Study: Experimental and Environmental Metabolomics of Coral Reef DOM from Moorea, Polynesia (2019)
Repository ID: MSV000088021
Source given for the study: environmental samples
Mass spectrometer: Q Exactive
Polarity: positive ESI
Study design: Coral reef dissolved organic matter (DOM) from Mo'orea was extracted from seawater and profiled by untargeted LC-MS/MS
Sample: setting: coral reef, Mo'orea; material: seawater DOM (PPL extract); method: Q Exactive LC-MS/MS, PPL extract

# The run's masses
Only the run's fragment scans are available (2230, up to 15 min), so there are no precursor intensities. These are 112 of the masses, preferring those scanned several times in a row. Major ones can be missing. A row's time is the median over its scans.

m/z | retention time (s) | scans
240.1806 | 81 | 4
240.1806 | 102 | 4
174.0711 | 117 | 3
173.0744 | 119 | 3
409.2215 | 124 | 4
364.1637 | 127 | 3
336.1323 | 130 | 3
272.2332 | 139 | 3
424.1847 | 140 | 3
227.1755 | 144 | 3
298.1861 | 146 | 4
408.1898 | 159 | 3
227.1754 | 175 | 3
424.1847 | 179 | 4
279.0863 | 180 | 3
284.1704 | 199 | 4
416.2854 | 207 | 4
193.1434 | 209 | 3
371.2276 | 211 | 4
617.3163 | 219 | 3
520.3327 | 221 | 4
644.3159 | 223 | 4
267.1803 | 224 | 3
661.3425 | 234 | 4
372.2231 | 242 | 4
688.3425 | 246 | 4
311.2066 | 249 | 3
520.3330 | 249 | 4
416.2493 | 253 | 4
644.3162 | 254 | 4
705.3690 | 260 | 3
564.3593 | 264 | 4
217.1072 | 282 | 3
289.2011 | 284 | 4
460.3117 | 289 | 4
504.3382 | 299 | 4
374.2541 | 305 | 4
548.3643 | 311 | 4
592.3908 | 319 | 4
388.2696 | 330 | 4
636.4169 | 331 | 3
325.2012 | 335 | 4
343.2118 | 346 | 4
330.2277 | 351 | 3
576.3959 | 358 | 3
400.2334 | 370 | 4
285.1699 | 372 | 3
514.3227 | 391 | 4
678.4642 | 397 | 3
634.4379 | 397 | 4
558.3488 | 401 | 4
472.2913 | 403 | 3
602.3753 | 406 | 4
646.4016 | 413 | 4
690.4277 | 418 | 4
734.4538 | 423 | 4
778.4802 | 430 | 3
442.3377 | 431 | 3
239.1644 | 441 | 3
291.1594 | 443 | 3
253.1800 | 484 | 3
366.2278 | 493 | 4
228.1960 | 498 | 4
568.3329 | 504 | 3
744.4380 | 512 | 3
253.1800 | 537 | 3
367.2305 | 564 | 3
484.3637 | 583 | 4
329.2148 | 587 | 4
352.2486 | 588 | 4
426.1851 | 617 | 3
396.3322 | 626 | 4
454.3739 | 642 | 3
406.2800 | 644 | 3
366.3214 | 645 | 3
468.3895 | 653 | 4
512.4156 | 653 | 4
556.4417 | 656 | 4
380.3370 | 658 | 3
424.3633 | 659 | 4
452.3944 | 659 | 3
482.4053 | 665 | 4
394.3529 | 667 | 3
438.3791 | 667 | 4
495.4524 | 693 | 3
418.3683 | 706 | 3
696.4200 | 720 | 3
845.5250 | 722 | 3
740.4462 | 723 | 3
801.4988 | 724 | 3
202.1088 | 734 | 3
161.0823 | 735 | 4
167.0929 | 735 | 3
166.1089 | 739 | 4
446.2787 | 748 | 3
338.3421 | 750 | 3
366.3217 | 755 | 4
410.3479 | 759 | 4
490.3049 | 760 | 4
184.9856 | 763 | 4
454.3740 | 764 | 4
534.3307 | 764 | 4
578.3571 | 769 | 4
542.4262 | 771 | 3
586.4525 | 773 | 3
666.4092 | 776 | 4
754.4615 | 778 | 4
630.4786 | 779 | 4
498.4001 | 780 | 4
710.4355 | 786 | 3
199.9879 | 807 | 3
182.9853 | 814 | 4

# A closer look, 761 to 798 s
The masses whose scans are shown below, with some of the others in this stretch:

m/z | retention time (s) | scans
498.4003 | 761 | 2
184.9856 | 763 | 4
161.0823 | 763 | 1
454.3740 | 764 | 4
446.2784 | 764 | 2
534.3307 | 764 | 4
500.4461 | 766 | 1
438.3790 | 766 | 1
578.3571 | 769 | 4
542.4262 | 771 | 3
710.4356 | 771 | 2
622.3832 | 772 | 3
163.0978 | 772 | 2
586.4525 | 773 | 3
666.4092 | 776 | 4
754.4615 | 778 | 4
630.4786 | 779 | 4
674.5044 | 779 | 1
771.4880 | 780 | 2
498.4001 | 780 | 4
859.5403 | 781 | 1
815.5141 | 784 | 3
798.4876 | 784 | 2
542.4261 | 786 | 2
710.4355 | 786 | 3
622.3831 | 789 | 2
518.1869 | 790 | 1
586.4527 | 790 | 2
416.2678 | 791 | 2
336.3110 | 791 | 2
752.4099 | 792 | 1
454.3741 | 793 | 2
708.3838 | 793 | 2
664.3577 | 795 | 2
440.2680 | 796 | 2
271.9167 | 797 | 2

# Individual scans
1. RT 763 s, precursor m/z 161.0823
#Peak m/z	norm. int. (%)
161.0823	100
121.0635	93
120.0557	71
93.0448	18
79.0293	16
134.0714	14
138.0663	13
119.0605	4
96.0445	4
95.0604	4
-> Ion formula C8H9N4+; adduct and structure open.
Fragment ions: 79.0293 = C4H3N2+ (C4H6N2 lost); 93.0448 = C5H5N2+ (C3H4N2 lost); 119.0605 = C7H7N2+ (CH2N2 lost); 120.0557 = C6H6N3+ (C2H3N lost); 121.0635 = C6H7N3+•; 134.0714 = C7H8N3+ (HCN lost); 161.0823 = C8H9N4+ (precursor)

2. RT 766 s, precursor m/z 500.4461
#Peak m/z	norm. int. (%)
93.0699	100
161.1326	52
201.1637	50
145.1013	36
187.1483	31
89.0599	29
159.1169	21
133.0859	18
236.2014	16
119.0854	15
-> Ion formula C33H58NO2+; adduct and structure open.
Fragment ions: 93.0699 = C7H9+; 119.0854 = C9H11+; 145.1013 = C11H13+; 159.1169 = C12H15+; 161.1326 = C12H17+; 187.1483 = C14H19+; 201.1637 = C15H21+; 236.2014 = C15H26NO+

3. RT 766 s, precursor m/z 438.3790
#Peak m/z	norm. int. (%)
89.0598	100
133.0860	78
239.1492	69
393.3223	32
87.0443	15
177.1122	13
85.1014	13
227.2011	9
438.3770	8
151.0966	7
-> Tentatively 2-[2-[2-[2-(2-tridecoxyethoxy)ethoxy]ethoxy]ethoxy]ethanol, CCCCCCCCCCCCCOCCOCCOCCOCCOCCO or a related isomer (C23H48O6, [M+NH4]+).
Ranked candidates for C23H48O6 [M+NH4]+: 0.26 2-[2-[2-[2-(2-tridecoxyethoxy)ethoxy]ethoxy]ethoxy]ethanol, CCCCCCCCCCCCCOCCOCCOCCOCCOCCO; 0.74 something else
Fragment ions: 85.1014 = C6H13+; 87.0443 = C4H7O2+; 151.0966 = C6H15O4+; 227.2011 = C14H27O2+; 239.1492 = C10H23O6+; 393.3223 = C21H45O6+ (C2H7N lost); 438.3770 = C23H52NO6+ (precursor)

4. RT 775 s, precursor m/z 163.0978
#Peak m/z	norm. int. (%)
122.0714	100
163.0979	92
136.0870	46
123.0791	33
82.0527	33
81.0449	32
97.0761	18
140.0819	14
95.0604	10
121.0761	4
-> Ion formula C8H11N4+; adduct and structure open.
Fragment ions: 81.0449 = C4H5N2+ (C4H6N2 lost); 95.0604 = C5H7N2+ (C3H4N2 lost); 97.0761 = C5H9N2+ (C3H2N2 lost); 121.0761 = C7H9N2+ (CH2N2 lost); 122.0714 = C6H8N3+ (C2H3N lost); 123.0791 = C6H9N3+•; 136.0870 = C7H10N3+ (HCN lost); 163.0979 = C8H11N4+ (precursor)

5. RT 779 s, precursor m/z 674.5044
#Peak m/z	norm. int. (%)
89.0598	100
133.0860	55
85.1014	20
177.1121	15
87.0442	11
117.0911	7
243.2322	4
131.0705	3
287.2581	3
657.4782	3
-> Tentatively CCCCCCCCCCCOCCOCCOCCOCCOCCOCCOCCOCCOCCOCCOCCO or a related isomer (C33H68O12, [M+NH4]+). Class: Organooxygen compounds.
Fragment ions: 85.1014 = C6H13+; 87.0442 = C4H7O2+; 89.0598 = C4H9O2+; 117.0911 = C6H13O2+; 177.1121 = C8H17O4+

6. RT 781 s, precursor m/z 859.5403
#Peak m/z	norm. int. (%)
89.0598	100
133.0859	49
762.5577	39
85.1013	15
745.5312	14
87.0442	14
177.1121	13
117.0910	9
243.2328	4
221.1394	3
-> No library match. No formula scored well. By mass alone: 117.0910 C6H13O2+, 89.0598 C4H9O2+, 87.0442 C4H7O2+, 85.1013 C6H13+.

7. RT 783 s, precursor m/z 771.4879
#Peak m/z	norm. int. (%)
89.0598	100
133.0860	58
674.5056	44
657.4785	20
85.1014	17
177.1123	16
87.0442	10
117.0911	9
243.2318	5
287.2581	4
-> Ion formula probably C33H75N2O15S+. Another ion of the same compound would help confirm this.
Fragment ions: 85.1014 = C6H13+; 87.0442 = C4H7O2+; 89.0598 = C4H9O2+; 117.0911 = C6H13O2+; 177.1123 = C8H17O4+; 243.2318 = C15H31O2+; 287.2581 = C17H35O3+

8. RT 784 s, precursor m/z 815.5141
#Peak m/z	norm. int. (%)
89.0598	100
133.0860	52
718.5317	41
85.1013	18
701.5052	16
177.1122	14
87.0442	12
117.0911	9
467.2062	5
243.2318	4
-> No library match. No formula scored well. By mass alone: 117.0911 C6H13O2+, 89.0598 C4H9O2+, 87.0442 C4H7O2+, 85.1013 C6H13+.

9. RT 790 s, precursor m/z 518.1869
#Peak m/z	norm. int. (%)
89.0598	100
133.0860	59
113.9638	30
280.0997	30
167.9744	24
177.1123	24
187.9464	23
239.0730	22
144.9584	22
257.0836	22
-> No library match. No formula scored well. By mass alone: 89.0598 C4H9O2+.

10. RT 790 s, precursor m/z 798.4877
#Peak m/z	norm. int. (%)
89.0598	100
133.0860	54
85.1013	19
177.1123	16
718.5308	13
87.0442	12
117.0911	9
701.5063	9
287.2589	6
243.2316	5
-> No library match. No formula scored well. Losses from the precursor: SO3 to 718.5308. By mass alone: 117.0911 C6H13O2+, 89.0598 C4H9O2+, 87.0442 C4H7O2+, 85.1013 C6H13+.

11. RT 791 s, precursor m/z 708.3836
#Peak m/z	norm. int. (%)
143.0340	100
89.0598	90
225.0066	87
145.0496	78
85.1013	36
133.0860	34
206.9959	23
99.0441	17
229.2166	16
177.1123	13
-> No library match. No formula scored well. By mass alone: 145.0496 C6H9O4+, 143.0340 C6H7O4+, 99.0441 C5H7O2+, 89.0598 C4H9O2+, 85.1013 C6H13+.

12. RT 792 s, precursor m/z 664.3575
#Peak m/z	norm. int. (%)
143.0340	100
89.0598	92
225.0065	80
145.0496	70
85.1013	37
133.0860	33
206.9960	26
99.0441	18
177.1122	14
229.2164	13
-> Ion C28H58NO14S+, likely [M+NH4]+ of C28H54O14S; structure open.
Ranked candidates for C28H54O14S [M+NH4]+: 0.05 CCCCCCCCCCOCCOCCOCCOCCOCCOCCOCCOC(=O)CC(C(=O)O)S(=O)(=O)O (in silico); 0.05 CCCCCCCCCCOCCOCCOCCOCCOCCOCCOCCOC(=O)C(CC(=O)O)S(=O)(=O)O (in silico); 0.90 something else
Fragment ions: 85.1013 = C6H13+; 89.0598 = C4H9O2+; 99.0441 = C5H7O2+; 143.0340 = C6H7O4+; 145.0496 = C6H9O4+; 177.1122 = C8H17O4+; 206.9960 = C6H7O6S+; 225.0065 = C6H9O7S+; 229.2164 = C14H29O2+

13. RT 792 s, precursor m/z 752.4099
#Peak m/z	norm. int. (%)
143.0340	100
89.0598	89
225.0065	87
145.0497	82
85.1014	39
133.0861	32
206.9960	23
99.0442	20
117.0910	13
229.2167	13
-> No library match. No formula scored well. By mass alone: 145.0497 C6H9O4+, 143.0340 C6H7O4+, 117.0910 C6H13O2+, 99.0442 C5H7O2+, 89.0598 C4H9O2+, 85.1014 C6H13+.

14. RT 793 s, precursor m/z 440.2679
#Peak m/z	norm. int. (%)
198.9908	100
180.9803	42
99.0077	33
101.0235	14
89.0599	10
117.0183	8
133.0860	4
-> [M+NH4]+ of C20H38O7S; probably Docusate, CCCCC(CC)COC(=O)CC(C(=O)OCC(CC)CCCC)S(=O)(=O)O or a near isomer.
Ranked candidates for C20H38O7S [M+NH4]+: 0.33 Docusate, CCCCC(CC)COC(=O)CC(C(=O)OCC(CC)CCCC)S(=O)(=O)O; 0.04 1,4-di(octan-3-yloxy)-1,4-dioxobutane-2-sulfonic acid, CCCCCC(CC)OC(=O)CC(C(=O)OC(CC)CCCCC)S(=O)(=O)O; 0.03 1,4-dioctoxy-1,4-dioxobutane-2-sulfonic acid, CCCCCCCCOC(=O)CC(C(=O)OCCCCCCCC)S(=O)(=O)O; 0.60 something else
Fragment ions: 89.0599 = C4H9O2+; 99.0077 = C4H3O3+; 101.0235 = C4H5O3+; 117.0183 = C4H5O4+; 180.9803 = C4H5O6S+; 198.9908 = C4H7O7S+

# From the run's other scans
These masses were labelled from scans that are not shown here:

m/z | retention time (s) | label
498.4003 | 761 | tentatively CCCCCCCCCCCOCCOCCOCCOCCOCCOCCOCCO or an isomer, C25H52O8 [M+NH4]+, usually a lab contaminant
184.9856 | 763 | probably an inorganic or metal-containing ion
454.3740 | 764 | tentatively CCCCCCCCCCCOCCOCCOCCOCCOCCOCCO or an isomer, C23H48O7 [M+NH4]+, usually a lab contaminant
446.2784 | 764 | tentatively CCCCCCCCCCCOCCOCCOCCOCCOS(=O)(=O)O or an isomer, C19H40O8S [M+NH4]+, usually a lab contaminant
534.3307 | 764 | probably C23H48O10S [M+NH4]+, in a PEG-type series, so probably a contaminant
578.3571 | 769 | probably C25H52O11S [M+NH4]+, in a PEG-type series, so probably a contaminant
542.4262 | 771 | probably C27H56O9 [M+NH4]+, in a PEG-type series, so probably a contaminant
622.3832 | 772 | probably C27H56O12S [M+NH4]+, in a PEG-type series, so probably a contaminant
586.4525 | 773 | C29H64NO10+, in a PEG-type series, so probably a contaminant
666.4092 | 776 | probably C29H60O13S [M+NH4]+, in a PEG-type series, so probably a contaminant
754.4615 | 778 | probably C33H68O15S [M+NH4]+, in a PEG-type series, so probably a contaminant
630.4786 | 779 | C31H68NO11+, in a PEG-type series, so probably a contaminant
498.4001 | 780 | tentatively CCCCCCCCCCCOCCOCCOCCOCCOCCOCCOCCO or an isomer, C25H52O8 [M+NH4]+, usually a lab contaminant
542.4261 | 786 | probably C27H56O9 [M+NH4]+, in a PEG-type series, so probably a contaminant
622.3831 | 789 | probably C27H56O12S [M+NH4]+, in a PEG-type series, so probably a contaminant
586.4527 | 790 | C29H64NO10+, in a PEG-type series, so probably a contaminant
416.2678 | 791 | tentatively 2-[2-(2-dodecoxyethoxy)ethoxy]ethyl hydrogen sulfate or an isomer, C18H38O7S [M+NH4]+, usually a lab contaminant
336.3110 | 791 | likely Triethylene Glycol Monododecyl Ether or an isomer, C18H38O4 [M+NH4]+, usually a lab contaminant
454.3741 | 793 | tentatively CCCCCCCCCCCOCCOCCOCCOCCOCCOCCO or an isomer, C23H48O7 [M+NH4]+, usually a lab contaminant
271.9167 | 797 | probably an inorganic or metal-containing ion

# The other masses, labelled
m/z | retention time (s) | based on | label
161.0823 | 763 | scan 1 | C8H9N4+
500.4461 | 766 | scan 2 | C33H58NO2+
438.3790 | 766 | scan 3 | tentatively 2-[2-[2-[2-(2-tridecoxyethoxy)ethoxy]ethoxy]ethoxy]ethanol or an isomer, C23H48O6 [M+NH4]+, usually a lab contaminant
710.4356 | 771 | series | likely a PEG-type polymer or detergent, in a series with steps of C2H4O
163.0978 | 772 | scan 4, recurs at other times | C8H11N4+ (perhaps background, or a peak's tail)
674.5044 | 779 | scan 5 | tentatively CCCCCCCCCCCOCCOCCOCCOCCOCCOCCOCCOCCOCCOCCOCCO or an isomer, C33H68O12 [M+NH4]+, usually a lab contaminant
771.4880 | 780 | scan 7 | tentatively C33H75N2O15S+
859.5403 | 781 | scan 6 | unknown
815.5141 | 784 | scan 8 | unknown
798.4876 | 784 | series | likely a PEG-type polymer or detergent, in a series with steps of C2H4O
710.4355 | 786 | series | likely a PEG-type polymer or detergent, in a series with steps of C2H4O
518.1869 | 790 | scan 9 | unknown
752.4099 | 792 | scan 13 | unknown
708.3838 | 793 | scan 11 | unknown
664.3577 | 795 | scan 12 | probably C28H54O14S [M+NH4]+
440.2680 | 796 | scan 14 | likely Docusate or an isomer, C20H38O7S [M+NH4]+, usually a lab contaminant